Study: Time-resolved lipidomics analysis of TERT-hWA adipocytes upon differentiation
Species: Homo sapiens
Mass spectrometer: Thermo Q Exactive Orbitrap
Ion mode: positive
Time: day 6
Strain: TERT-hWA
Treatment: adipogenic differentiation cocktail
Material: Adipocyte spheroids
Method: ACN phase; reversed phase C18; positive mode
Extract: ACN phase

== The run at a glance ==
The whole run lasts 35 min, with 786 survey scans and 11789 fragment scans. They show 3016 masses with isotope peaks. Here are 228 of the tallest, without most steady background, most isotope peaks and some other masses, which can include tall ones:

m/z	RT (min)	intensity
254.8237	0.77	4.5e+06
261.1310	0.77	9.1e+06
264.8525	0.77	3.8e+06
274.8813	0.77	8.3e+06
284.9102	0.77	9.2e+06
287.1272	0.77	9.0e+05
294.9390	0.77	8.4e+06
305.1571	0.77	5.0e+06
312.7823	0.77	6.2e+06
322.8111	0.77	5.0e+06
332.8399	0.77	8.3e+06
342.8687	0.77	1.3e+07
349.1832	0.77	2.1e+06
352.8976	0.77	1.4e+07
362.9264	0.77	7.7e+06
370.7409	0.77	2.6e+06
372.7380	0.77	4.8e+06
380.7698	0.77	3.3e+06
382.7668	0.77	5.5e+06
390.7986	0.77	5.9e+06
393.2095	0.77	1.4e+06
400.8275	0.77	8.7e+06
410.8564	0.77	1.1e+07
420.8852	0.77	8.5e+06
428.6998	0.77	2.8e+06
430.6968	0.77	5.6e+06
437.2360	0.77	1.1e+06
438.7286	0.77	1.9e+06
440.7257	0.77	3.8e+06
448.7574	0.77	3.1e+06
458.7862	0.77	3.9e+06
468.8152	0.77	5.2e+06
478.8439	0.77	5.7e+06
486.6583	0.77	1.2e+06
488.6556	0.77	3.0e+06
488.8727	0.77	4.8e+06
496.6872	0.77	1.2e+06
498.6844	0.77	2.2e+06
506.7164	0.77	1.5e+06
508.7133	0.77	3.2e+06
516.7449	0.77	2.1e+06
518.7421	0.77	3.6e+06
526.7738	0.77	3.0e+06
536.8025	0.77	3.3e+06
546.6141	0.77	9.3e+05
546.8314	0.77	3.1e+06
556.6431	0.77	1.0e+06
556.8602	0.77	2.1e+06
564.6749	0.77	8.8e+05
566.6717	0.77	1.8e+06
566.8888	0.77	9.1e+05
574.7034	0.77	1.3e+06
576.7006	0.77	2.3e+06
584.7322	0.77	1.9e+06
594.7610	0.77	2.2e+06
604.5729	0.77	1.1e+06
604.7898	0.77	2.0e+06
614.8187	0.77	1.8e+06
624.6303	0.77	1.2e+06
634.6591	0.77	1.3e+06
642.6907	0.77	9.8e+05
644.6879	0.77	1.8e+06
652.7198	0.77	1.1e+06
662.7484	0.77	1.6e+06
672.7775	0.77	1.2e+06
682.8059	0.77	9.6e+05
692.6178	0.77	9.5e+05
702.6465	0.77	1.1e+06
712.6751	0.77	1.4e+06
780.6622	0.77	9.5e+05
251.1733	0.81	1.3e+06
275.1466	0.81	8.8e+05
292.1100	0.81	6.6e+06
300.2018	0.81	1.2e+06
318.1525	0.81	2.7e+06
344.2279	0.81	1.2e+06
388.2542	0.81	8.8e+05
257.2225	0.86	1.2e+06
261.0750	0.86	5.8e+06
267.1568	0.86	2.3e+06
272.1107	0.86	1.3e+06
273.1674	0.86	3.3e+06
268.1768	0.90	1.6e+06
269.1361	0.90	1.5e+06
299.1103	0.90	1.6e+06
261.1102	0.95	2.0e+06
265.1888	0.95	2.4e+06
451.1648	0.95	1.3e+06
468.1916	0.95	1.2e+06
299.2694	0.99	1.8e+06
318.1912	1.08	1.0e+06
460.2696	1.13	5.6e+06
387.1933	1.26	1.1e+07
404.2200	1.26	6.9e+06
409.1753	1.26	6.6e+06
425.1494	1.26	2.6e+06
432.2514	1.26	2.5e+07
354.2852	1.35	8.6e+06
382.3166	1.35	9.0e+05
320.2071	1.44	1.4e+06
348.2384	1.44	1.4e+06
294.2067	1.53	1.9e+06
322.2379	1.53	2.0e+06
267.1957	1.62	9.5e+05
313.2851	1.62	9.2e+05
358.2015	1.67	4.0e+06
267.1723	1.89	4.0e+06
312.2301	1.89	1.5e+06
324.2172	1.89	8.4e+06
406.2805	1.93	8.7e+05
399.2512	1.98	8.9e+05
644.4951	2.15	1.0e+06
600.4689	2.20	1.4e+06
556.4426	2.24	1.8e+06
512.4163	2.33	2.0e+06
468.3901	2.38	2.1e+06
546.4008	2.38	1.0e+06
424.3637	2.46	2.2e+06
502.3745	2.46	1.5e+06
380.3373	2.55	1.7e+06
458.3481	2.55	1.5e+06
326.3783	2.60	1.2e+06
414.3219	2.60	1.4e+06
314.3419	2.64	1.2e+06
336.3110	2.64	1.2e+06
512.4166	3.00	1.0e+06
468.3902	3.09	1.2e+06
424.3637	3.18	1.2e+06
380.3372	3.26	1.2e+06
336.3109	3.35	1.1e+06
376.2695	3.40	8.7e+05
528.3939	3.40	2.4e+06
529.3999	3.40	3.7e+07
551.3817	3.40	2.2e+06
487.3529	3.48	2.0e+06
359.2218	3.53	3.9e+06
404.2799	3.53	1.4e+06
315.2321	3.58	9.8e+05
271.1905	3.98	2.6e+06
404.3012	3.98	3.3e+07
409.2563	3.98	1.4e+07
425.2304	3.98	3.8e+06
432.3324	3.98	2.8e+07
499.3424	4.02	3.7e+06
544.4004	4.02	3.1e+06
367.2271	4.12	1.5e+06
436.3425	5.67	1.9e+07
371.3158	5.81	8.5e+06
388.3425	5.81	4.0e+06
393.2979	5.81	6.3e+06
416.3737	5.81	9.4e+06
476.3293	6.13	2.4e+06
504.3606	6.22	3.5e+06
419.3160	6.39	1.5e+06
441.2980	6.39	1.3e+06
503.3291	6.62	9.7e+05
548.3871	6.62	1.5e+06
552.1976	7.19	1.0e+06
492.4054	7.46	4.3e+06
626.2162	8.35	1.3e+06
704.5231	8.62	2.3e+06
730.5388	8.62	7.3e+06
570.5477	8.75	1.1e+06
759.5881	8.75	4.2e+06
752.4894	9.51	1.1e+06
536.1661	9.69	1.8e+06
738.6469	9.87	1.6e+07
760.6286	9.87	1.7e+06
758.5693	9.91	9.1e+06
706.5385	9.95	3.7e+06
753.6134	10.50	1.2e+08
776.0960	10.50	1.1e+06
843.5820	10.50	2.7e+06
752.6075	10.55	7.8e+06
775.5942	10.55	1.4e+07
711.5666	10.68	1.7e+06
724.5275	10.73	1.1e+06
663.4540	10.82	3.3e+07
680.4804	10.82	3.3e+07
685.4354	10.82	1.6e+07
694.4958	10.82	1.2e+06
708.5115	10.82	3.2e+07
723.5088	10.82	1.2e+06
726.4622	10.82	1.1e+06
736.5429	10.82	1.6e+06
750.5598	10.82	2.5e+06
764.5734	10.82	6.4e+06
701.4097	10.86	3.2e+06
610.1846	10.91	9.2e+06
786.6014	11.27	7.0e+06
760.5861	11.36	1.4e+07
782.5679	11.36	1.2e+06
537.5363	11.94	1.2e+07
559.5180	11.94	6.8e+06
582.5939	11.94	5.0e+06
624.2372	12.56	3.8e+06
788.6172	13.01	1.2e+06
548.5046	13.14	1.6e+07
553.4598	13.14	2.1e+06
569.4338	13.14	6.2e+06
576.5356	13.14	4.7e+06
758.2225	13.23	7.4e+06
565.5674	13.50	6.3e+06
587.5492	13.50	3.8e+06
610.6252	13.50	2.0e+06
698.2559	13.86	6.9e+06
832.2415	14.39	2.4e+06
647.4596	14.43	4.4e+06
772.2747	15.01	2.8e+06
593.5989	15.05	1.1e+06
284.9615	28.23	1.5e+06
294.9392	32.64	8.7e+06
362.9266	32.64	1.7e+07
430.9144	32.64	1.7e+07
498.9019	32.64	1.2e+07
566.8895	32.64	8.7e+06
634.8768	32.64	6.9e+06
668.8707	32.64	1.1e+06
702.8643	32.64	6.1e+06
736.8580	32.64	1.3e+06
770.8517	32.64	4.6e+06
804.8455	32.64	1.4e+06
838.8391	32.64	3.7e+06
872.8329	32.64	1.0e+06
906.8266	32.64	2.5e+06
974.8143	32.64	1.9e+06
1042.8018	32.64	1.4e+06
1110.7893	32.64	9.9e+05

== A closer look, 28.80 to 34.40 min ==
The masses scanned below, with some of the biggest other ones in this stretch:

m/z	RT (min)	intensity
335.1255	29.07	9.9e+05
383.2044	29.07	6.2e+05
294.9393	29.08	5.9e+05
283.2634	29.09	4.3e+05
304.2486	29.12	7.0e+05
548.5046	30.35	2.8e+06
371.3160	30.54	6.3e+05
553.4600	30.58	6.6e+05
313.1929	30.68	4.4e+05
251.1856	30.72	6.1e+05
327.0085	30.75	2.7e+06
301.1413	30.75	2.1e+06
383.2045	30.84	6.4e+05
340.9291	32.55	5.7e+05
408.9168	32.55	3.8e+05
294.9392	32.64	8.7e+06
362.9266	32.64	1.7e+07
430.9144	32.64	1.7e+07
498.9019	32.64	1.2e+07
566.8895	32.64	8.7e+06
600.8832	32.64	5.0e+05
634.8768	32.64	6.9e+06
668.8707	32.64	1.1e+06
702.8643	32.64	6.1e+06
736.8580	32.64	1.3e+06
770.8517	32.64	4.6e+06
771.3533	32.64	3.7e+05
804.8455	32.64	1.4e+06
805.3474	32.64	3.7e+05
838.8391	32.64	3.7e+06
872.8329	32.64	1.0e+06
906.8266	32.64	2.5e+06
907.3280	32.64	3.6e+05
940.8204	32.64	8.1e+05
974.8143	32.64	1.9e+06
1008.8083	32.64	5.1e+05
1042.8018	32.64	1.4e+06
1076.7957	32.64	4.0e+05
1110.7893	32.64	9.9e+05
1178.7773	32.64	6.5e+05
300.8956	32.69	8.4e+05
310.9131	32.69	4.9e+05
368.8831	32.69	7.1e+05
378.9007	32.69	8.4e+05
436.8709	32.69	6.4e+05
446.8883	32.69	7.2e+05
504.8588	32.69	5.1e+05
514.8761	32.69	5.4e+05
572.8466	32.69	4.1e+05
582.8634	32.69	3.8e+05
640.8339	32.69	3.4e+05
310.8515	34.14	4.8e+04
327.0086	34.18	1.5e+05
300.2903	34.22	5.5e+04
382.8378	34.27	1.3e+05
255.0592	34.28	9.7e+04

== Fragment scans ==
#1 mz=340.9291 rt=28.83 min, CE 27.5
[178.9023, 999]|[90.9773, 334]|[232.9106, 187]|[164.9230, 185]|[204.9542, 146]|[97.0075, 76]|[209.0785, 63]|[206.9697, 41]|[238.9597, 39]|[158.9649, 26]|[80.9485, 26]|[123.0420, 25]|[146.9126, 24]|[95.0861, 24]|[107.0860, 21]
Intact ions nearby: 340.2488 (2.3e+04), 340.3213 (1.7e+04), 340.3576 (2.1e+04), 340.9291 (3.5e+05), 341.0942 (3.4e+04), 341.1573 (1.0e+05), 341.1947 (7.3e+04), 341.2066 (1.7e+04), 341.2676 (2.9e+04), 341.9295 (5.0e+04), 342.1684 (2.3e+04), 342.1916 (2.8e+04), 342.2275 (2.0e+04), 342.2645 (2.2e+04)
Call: Likely inorganic or metal-containing ion.

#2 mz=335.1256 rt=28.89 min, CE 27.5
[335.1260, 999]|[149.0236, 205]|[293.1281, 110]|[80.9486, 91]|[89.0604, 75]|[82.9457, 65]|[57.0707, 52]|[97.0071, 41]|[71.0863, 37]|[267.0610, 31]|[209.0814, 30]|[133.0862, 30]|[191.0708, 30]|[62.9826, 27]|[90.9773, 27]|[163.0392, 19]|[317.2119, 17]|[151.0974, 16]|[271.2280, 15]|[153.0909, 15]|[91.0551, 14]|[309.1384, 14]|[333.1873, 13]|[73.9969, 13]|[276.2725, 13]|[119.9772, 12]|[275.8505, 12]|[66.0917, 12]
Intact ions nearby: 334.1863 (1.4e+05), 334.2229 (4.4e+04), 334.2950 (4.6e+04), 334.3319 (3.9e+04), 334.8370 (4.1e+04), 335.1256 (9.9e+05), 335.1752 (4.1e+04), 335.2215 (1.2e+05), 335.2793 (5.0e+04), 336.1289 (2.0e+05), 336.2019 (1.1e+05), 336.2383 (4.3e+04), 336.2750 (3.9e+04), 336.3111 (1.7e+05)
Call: Likely Benzyl butyl phthalate, CCCCOC(=O)c1ccccc1C(=O)OCc1ccccc1 or a close isomer (C19H20O4, [M+Na]+). Another ion of the same compound would help confirm this.
Peak formulas, by exact mass: 57.0707 C4H9+ | 71.0863 C5H11+ | 91.0551 C7H7+ | 149.0236 C8H5O3+ | 153.0909 C9H13O2+ | 163.0392 C9H7O3+ | 191.0708 C11H11O3+ | 209.0814 C11H13O4+ | 335.1260 precursor

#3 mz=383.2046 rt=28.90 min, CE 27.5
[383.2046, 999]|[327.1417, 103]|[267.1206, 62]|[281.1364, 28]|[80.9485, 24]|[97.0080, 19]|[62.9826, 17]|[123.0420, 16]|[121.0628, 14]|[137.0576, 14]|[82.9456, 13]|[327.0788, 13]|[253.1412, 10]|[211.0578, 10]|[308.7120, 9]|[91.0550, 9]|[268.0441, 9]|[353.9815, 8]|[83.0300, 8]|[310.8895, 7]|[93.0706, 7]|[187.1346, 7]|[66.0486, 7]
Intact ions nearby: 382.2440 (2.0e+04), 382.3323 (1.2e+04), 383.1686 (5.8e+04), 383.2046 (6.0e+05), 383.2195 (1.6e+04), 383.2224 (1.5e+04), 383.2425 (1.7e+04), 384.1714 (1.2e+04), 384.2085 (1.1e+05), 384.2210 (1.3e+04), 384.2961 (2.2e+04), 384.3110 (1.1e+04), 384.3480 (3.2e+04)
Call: [M+Na]+ of C18H32O7, probably Tributyl citrate, CCCCOC(=O)CC(O)(CC(=O)OCCCC)C(=O)OCCCC.
Candidates for C18H32O7 [M+Na]+, with the chance of each: 85% Tributyl citrate, CCCCOC(=O)CC(O)(CC(=O)OCCCC)C(=O)OCCCC | 5% tris(2-methylpropyl) 2-hydroxypropane-1,2,3-tricarboxylate, CC(C)COC(=O)CC(O)(CC(=O)OCC(C)C)C(=O)OCC(C)C | 10% not listed
Peak formulas, by exact mass: 91.0550 C7H7+ | 93.0706 C7H9+ | 121.0628 C6H10NaO+ | 123.0420 C5H8NaO2+ | 137.0576 C6H10NaO2+ | 211.0578 C8H12NaO5+ | 253.1412 C12H22NaO4+ | 267.1206 C12H20NaO5+ | 281.1364 C13H22NaO5+ | 327.1417 C14H24NaO7+ (C4H8 lost) | 383.2046 precursor

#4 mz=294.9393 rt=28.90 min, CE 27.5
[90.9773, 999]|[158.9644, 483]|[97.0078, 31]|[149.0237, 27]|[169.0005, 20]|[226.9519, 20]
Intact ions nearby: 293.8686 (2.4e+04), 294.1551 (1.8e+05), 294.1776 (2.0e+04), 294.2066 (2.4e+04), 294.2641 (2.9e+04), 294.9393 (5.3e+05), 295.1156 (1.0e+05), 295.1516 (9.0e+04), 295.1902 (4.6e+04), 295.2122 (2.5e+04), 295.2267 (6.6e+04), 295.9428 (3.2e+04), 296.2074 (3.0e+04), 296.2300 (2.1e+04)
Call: Likely salt cluster ion.

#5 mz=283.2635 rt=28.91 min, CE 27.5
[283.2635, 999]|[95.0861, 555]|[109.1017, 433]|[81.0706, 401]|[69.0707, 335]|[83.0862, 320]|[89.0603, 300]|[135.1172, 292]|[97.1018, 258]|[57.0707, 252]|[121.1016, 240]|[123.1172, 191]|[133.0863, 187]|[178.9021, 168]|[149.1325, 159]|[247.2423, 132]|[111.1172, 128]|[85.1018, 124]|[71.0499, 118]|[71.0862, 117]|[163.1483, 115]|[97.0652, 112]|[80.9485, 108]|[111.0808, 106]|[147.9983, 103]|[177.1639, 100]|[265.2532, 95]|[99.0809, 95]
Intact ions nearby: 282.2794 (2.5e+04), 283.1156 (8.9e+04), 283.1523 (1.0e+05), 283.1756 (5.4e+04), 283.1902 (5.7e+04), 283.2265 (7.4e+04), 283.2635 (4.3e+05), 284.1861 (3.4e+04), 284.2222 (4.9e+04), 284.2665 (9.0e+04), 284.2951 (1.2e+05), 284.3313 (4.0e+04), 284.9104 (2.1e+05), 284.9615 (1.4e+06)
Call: Ion C18H35O2+, likely [M+H]+ of C18H34O2; structure open.
Peak formulas, by exact mass: 57.0707 C4H9+ | 69.0707 C5H9+ | 71.0499 C4H7O+ | 71.0862 C5H11+ | 81.0706 C6H9+ | 83.0862 C6H11+ | 85.1018 C6H13+ | 95.0861 C7H11+ | 97.0652 C6H9O+ | 97.1018 C7H13+ | 99.0809 C6H11O+ | 109.1017 C8H13+ | 111.0808 C7H11O+ | 111.1172 C8H15+ | 121.1016 C9H13+ | 123.1172 C9H15+ | 135.1172 C10H15+ | 149.1325 C11H17+ | 247.2423 C18H31+ (2 H2O lost) | 265.2532 C18H33O+ (H2O lost) | 283.2635 precursor

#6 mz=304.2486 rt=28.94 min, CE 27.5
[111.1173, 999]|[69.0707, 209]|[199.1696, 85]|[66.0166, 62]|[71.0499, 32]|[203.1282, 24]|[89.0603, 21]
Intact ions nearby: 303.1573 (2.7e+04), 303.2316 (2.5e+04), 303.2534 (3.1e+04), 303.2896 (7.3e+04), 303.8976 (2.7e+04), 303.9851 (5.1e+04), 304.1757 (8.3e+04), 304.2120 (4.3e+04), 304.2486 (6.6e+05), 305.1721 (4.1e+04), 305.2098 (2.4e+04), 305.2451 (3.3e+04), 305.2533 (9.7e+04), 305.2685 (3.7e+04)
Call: [M+NH4]+ of C16H30O4, probably 2,2,4-Trimethyl-1,3-pentadienol diisobutyrate, CC(C)C(=O)OCC(C)(C)C(OC(=O)C(C)C)C(C)C.
Candidates for C16H30O4 [M+NH4]+, with the chance of each: 88% 2,2,4-Trimethyl-1,3-pentadienol diisobutyrate, CC(C)C(=O)OCC(C)(C)C(OC(=O)C(C)C)C(C)C | 4% (3-butanoyloxy-2,2,4-trimethylpentyl) butanoate, CCCC(=O)OCC(C)(C)C(OC(=O)CCC)C(C)C | 8% not listed
Peak formulas, by exact mass: 69.0707 C5H9+ | 111.1173 C8H15+ | 199.1696 C12H23O2+

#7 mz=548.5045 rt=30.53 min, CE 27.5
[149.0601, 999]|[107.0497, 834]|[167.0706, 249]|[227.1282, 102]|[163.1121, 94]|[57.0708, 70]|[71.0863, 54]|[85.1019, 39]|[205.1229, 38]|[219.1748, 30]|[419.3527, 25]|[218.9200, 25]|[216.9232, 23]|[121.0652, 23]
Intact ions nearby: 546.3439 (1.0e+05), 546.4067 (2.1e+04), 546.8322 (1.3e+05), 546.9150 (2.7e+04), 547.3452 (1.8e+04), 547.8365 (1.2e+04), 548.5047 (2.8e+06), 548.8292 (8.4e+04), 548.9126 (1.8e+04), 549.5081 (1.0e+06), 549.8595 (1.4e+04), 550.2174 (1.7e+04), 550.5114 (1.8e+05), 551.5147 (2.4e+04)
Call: Likely Irganox 1076, CCCCCCCCCCCCCCCCCCOC(=O)CCc1cc(C(C)(C)C)c(O)c(C(C)(C)C)c1 or a close isomer (C35H62O3, [M+NH4]+). Class: Fatty Acyls.
Peak formulas, by exact mass: 57.0708 C4H9+ | 71.0863 C5H11+ | 107.0497 C7H7O+ | 149.0601 C9H9O2+ | 163.1121 C11H15O+ | 167.0706 C9H11O3+

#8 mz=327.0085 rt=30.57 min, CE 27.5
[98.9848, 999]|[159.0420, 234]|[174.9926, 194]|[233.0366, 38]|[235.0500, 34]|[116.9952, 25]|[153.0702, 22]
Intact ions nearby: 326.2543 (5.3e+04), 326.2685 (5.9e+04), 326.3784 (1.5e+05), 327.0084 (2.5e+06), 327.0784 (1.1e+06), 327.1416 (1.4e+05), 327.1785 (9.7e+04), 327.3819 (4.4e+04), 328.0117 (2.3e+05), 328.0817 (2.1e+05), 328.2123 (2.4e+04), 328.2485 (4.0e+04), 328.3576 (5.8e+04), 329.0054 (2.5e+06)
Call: Tentative composition C9H19Cl3O4P+.

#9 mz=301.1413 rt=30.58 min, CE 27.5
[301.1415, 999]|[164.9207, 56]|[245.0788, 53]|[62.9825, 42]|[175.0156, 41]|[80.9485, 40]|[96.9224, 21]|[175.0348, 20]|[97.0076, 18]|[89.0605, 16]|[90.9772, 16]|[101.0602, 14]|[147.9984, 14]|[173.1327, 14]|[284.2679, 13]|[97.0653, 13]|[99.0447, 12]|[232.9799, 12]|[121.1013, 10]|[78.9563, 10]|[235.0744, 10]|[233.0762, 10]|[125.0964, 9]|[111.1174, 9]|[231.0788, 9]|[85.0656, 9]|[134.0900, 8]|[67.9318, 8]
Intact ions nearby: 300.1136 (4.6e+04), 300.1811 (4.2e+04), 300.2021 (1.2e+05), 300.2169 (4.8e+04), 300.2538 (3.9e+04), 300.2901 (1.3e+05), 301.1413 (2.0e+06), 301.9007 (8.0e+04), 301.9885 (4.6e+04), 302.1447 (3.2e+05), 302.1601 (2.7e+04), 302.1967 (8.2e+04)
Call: Tentative composition C16H22NaO4+.

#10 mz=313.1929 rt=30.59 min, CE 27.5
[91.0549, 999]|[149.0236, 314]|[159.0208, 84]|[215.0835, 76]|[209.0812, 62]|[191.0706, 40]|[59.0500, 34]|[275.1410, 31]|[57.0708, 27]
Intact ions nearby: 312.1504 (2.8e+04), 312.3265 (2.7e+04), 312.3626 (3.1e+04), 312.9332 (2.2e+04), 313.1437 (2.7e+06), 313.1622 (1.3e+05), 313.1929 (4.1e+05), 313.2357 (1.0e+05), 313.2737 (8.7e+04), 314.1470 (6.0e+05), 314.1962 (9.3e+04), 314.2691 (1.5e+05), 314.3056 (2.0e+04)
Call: By mass alone: 91.0549 C7H7+. Candidate ion formulas, none certain: C17H30O3P+, score 0.32. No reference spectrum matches. The spectrum may be mixed.

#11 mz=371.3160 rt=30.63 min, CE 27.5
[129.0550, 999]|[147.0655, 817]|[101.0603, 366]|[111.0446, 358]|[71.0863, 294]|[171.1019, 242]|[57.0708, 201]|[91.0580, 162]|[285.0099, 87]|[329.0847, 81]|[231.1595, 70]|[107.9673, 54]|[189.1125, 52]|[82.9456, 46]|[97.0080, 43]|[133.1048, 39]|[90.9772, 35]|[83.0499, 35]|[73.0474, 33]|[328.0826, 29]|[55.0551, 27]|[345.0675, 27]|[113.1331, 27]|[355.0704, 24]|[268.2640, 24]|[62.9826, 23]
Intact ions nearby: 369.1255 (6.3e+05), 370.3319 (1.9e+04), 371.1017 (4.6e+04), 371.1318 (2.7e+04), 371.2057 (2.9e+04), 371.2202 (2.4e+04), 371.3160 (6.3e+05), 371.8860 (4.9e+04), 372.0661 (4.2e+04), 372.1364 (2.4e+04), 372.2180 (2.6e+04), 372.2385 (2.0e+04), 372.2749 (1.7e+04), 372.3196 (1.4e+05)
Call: [M+H]+ of C22H42O4, probably Di(2-ethylhexyl) adipate, CCCCC(CC)COC(=O)CCCCC(=O)OCC(CC)CCCC. Class: Fatty Acyls.
Candidates for C22H42O4 [M+H]+, with the chance of each: 86% Di(2-ethylhexyl) adipate, CCCCC(CC)COC(=O)CCCCC(=O)OCC(CC)CCCC | 14% not listed
Peak formulas, by exact mass: 57.0708 C4H9+ from *CCCC | 71.0863 C5H11+ | 101.0603 C5H9O2+ | 111.0446 C6H7O2+ | 129.0550 C6H9O3+ | 147.0655 C6H11O4+ | 171.1019 C9H15O3+ | 189.1125 C9H17O4+ | 231.1595 C12H23O4+

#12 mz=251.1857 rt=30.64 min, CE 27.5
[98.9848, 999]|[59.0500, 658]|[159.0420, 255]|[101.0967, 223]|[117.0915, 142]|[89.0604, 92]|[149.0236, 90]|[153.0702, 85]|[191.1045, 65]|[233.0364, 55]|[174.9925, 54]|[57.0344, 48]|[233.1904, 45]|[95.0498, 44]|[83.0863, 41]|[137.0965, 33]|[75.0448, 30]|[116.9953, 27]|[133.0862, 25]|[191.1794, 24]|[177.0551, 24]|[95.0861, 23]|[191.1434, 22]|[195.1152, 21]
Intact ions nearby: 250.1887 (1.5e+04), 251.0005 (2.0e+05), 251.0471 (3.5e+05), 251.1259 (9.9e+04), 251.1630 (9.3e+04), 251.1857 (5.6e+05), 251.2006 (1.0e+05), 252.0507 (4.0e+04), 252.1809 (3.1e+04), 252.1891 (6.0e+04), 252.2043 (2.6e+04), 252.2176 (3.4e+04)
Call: Ion C12H27O5+, likely [M+H]+ of C12H26O5; structure open. The spectrum may be mixed.

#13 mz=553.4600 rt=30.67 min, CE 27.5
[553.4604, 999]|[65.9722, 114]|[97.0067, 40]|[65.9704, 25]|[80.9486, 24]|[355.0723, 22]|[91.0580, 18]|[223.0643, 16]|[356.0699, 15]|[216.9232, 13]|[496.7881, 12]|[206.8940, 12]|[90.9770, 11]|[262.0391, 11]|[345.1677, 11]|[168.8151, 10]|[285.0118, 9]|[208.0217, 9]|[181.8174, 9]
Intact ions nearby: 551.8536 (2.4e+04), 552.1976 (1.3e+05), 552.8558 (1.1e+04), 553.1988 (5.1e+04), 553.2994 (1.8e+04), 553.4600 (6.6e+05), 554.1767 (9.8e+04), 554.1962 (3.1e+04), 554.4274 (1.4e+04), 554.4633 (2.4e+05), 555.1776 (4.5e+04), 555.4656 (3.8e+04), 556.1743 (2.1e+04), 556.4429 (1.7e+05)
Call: Composition C35H62NaO3+; not identified further. Another ion of the same compound would help confirm this.

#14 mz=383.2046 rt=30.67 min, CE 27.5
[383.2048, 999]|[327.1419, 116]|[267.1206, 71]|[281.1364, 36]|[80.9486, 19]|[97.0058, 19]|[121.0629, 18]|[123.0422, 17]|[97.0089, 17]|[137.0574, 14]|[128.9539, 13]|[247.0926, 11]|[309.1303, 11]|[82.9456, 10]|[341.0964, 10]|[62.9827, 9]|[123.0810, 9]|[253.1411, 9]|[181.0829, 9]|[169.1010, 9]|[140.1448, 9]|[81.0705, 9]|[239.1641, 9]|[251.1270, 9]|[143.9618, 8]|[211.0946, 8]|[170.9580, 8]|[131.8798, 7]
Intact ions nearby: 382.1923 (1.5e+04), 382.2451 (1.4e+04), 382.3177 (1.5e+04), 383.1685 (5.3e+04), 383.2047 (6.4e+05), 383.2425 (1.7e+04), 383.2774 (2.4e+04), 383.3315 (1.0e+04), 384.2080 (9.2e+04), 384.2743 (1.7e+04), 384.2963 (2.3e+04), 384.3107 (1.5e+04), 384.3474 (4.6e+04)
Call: [M+Na]+ of C18H32O7, probably Tributyl citrate, CCCCOC(=O)CC(O)(CC(=O)OCCCC)C(=O)OCCCC.
Candidates for C18H32O7 [M+Na]+, with the chance of each: 83% Tributyl citrate, CCCCOC(=O)CC(O)(CC(=O)OCCCC)C(=O)OCCCC | 5% tris(2-methylpropyl) 2-hydroxypropane-1,2,3-tricarboxylate, CC(C)COC(=O)CC(O)(CC(=O)OCC(C)C)C(=O)OCC(C)C | 12% not listed
Peak formulas, by exact mass: 81.0705 C6H9+ | 121.0629 C6H10NaO+ | 123.0422 C5H8NaO2+ | 123.0810 C8H11O+ | 137.0574 C6H10NaO2+ | 169.1010 C13H13+ | 211.0946 C9H16NaO4+ | 239.1641 C14H23O3+ | 251.1270 C12H20NaO4+ | 253.1411 C12H22NaO4+ | 267.1206 C12H20NaO5+ | 281.1364 C13H22NaO5+ | 327.1419 C14H24NaO7+ (C4H8 lost) | 383.2048 precursor

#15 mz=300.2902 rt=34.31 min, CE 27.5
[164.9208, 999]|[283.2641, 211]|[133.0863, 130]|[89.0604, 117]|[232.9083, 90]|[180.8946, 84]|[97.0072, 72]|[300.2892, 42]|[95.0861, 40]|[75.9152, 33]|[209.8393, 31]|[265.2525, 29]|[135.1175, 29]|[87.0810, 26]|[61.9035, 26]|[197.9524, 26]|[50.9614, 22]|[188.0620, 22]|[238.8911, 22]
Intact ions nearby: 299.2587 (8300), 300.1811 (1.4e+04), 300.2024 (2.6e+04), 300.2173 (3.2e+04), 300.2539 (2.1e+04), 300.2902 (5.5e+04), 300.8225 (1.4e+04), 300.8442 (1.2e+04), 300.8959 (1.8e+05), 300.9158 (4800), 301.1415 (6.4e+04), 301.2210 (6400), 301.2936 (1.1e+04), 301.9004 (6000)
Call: Tentative composition C18H38NO2+. Much of the strong signal is not assigned to this ion. The spectrum may be mixed.

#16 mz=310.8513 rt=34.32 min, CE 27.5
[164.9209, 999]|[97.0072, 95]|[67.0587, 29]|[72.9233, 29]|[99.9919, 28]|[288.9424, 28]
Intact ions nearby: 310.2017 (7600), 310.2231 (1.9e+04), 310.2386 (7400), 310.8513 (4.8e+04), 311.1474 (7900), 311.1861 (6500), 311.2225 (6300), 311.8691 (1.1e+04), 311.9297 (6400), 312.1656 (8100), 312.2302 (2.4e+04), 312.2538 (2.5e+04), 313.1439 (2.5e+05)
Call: Likely inorganic or metal-containing ion.

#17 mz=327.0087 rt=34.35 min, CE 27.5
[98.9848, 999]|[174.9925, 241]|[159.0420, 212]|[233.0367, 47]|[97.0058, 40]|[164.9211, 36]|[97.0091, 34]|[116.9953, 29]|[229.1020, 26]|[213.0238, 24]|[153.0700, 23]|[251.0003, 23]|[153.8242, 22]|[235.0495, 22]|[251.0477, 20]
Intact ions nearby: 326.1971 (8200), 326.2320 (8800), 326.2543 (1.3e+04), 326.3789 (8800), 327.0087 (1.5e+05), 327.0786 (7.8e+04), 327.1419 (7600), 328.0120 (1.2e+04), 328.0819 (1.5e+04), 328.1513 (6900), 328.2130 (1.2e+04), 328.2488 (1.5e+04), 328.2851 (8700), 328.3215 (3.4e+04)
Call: Tentative composition C9H19Cl3O4P+.

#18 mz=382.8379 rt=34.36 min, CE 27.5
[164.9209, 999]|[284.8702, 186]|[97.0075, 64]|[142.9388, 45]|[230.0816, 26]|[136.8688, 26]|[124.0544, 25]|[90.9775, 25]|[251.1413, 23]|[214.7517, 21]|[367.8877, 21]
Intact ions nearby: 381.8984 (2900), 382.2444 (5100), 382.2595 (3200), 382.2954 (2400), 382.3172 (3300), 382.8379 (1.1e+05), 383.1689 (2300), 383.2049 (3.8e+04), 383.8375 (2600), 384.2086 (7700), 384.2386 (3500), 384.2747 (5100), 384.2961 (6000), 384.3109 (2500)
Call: Likely inorganic or metal-containing ion.

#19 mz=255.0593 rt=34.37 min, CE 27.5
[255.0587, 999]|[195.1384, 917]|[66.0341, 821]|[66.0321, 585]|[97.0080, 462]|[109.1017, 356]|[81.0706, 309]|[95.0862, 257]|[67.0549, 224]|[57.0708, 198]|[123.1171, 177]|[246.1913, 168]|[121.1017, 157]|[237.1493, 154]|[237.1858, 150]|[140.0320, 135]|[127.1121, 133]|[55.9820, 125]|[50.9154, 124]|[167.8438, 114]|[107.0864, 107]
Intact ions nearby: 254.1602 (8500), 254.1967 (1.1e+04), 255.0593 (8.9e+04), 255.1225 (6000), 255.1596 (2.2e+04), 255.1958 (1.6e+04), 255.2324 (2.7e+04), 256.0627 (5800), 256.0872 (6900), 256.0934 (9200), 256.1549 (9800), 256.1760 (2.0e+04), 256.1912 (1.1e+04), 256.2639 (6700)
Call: By mass alone: 66.0341 C4H4N+. No confident formula. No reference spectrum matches.

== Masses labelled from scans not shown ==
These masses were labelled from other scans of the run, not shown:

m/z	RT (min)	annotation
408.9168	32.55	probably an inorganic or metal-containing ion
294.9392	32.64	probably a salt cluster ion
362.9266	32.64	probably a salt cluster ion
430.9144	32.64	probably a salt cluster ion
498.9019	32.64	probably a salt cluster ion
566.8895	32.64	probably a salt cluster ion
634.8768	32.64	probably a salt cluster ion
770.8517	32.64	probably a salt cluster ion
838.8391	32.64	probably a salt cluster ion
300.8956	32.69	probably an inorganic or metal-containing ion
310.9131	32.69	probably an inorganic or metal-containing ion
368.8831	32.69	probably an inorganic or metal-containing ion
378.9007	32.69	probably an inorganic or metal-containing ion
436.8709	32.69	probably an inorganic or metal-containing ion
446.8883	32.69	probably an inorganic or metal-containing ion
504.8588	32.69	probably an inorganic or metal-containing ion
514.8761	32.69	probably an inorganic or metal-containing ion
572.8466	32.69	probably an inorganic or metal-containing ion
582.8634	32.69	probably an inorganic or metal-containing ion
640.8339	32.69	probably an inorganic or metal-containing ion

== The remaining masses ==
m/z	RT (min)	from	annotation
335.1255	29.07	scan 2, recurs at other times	likely Benzyl butyl phthalate or an isomer, C19H20O4 [M+Na]+, usually a lab contaminant (perhaps background, or a peak's tail)
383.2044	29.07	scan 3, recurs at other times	likely Tributyl citrate, C18H32O7 [M+Na]+, usually a lab contaminant (perhaps background, or a peak's tail)
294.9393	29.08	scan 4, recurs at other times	probably a salt cluster ion (perhaps background, or a peak's tail)
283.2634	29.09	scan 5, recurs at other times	probably C18H34O2 [M+H]+ (perhaps background, or a peak's tail)
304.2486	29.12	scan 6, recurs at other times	likely 2,2,4-Trimethyl-1,3-pentadienol diisobutyrate, C16H30O4 [M+NH4]+, usually a lab contaminant (perhaps background, or a peak's tail)
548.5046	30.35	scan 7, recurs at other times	likely Irganox 1076 or an isomer, C35H62O3 [M+NH4]+, usually a lab contaminant (perhaps background, or a peak's tail)
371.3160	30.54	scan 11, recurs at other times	likely Di(2-ethylhexyl) adipate, C22H42O4 [M+H]+, usually a lab contaminant (perhaps background, or a peak's tail)
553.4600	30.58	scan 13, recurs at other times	probably C35H62NaO3+ (perhaps background, or a peak's tail)
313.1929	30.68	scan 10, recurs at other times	unknown (perhaps background, or a peak's tail)
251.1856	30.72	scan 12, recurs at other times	probably C12H26O5 [M+H]+ (the spectrum may be mixed) (perhaps background, or a peak's tail)
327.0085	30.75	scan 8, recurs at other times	tentatively C9H19Cl3O4P+ (perhaps background, or a peak's tail)
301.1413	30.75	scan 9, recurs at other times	tentatively C16H22NaO4+ (perhaps background, or a peak's tail)
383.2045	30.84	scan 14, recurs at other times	likely Tributyl citrate, C18H32O7 [M+Na]+, usually a lab contaminant (perhaps background, or a peak's tail)
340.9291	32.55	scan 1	probably an inorganic or metal-containing ion
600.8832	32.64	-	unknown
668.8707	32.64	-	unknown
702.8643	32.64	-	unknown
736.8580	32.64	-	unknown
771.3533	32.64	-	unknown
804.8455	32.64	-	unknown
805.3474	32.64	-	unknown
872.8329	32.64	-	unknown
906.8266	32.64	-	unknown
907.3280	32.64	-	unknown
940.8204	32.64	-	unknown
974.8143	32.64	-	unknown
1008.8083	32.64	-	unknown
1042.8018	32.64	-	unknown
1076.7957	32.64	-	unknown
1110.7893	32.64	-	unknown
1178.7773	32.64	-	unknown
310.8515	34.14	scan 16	probably an inorganic or metal-containing ion
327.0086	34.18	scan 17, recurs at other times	tentatively C9H19Cl3O4P+ (perhaps background, or a peak's tail)
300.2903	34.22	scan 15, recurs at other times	tentatively C18H38NO2+ (the spectrum may be mixed) (perhaps background, or a peak's tail)
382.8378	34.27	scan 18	probably an inorganic or metal-containing ion
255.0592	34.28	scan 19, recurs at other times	unknown (perhaps background, or a peak's tail)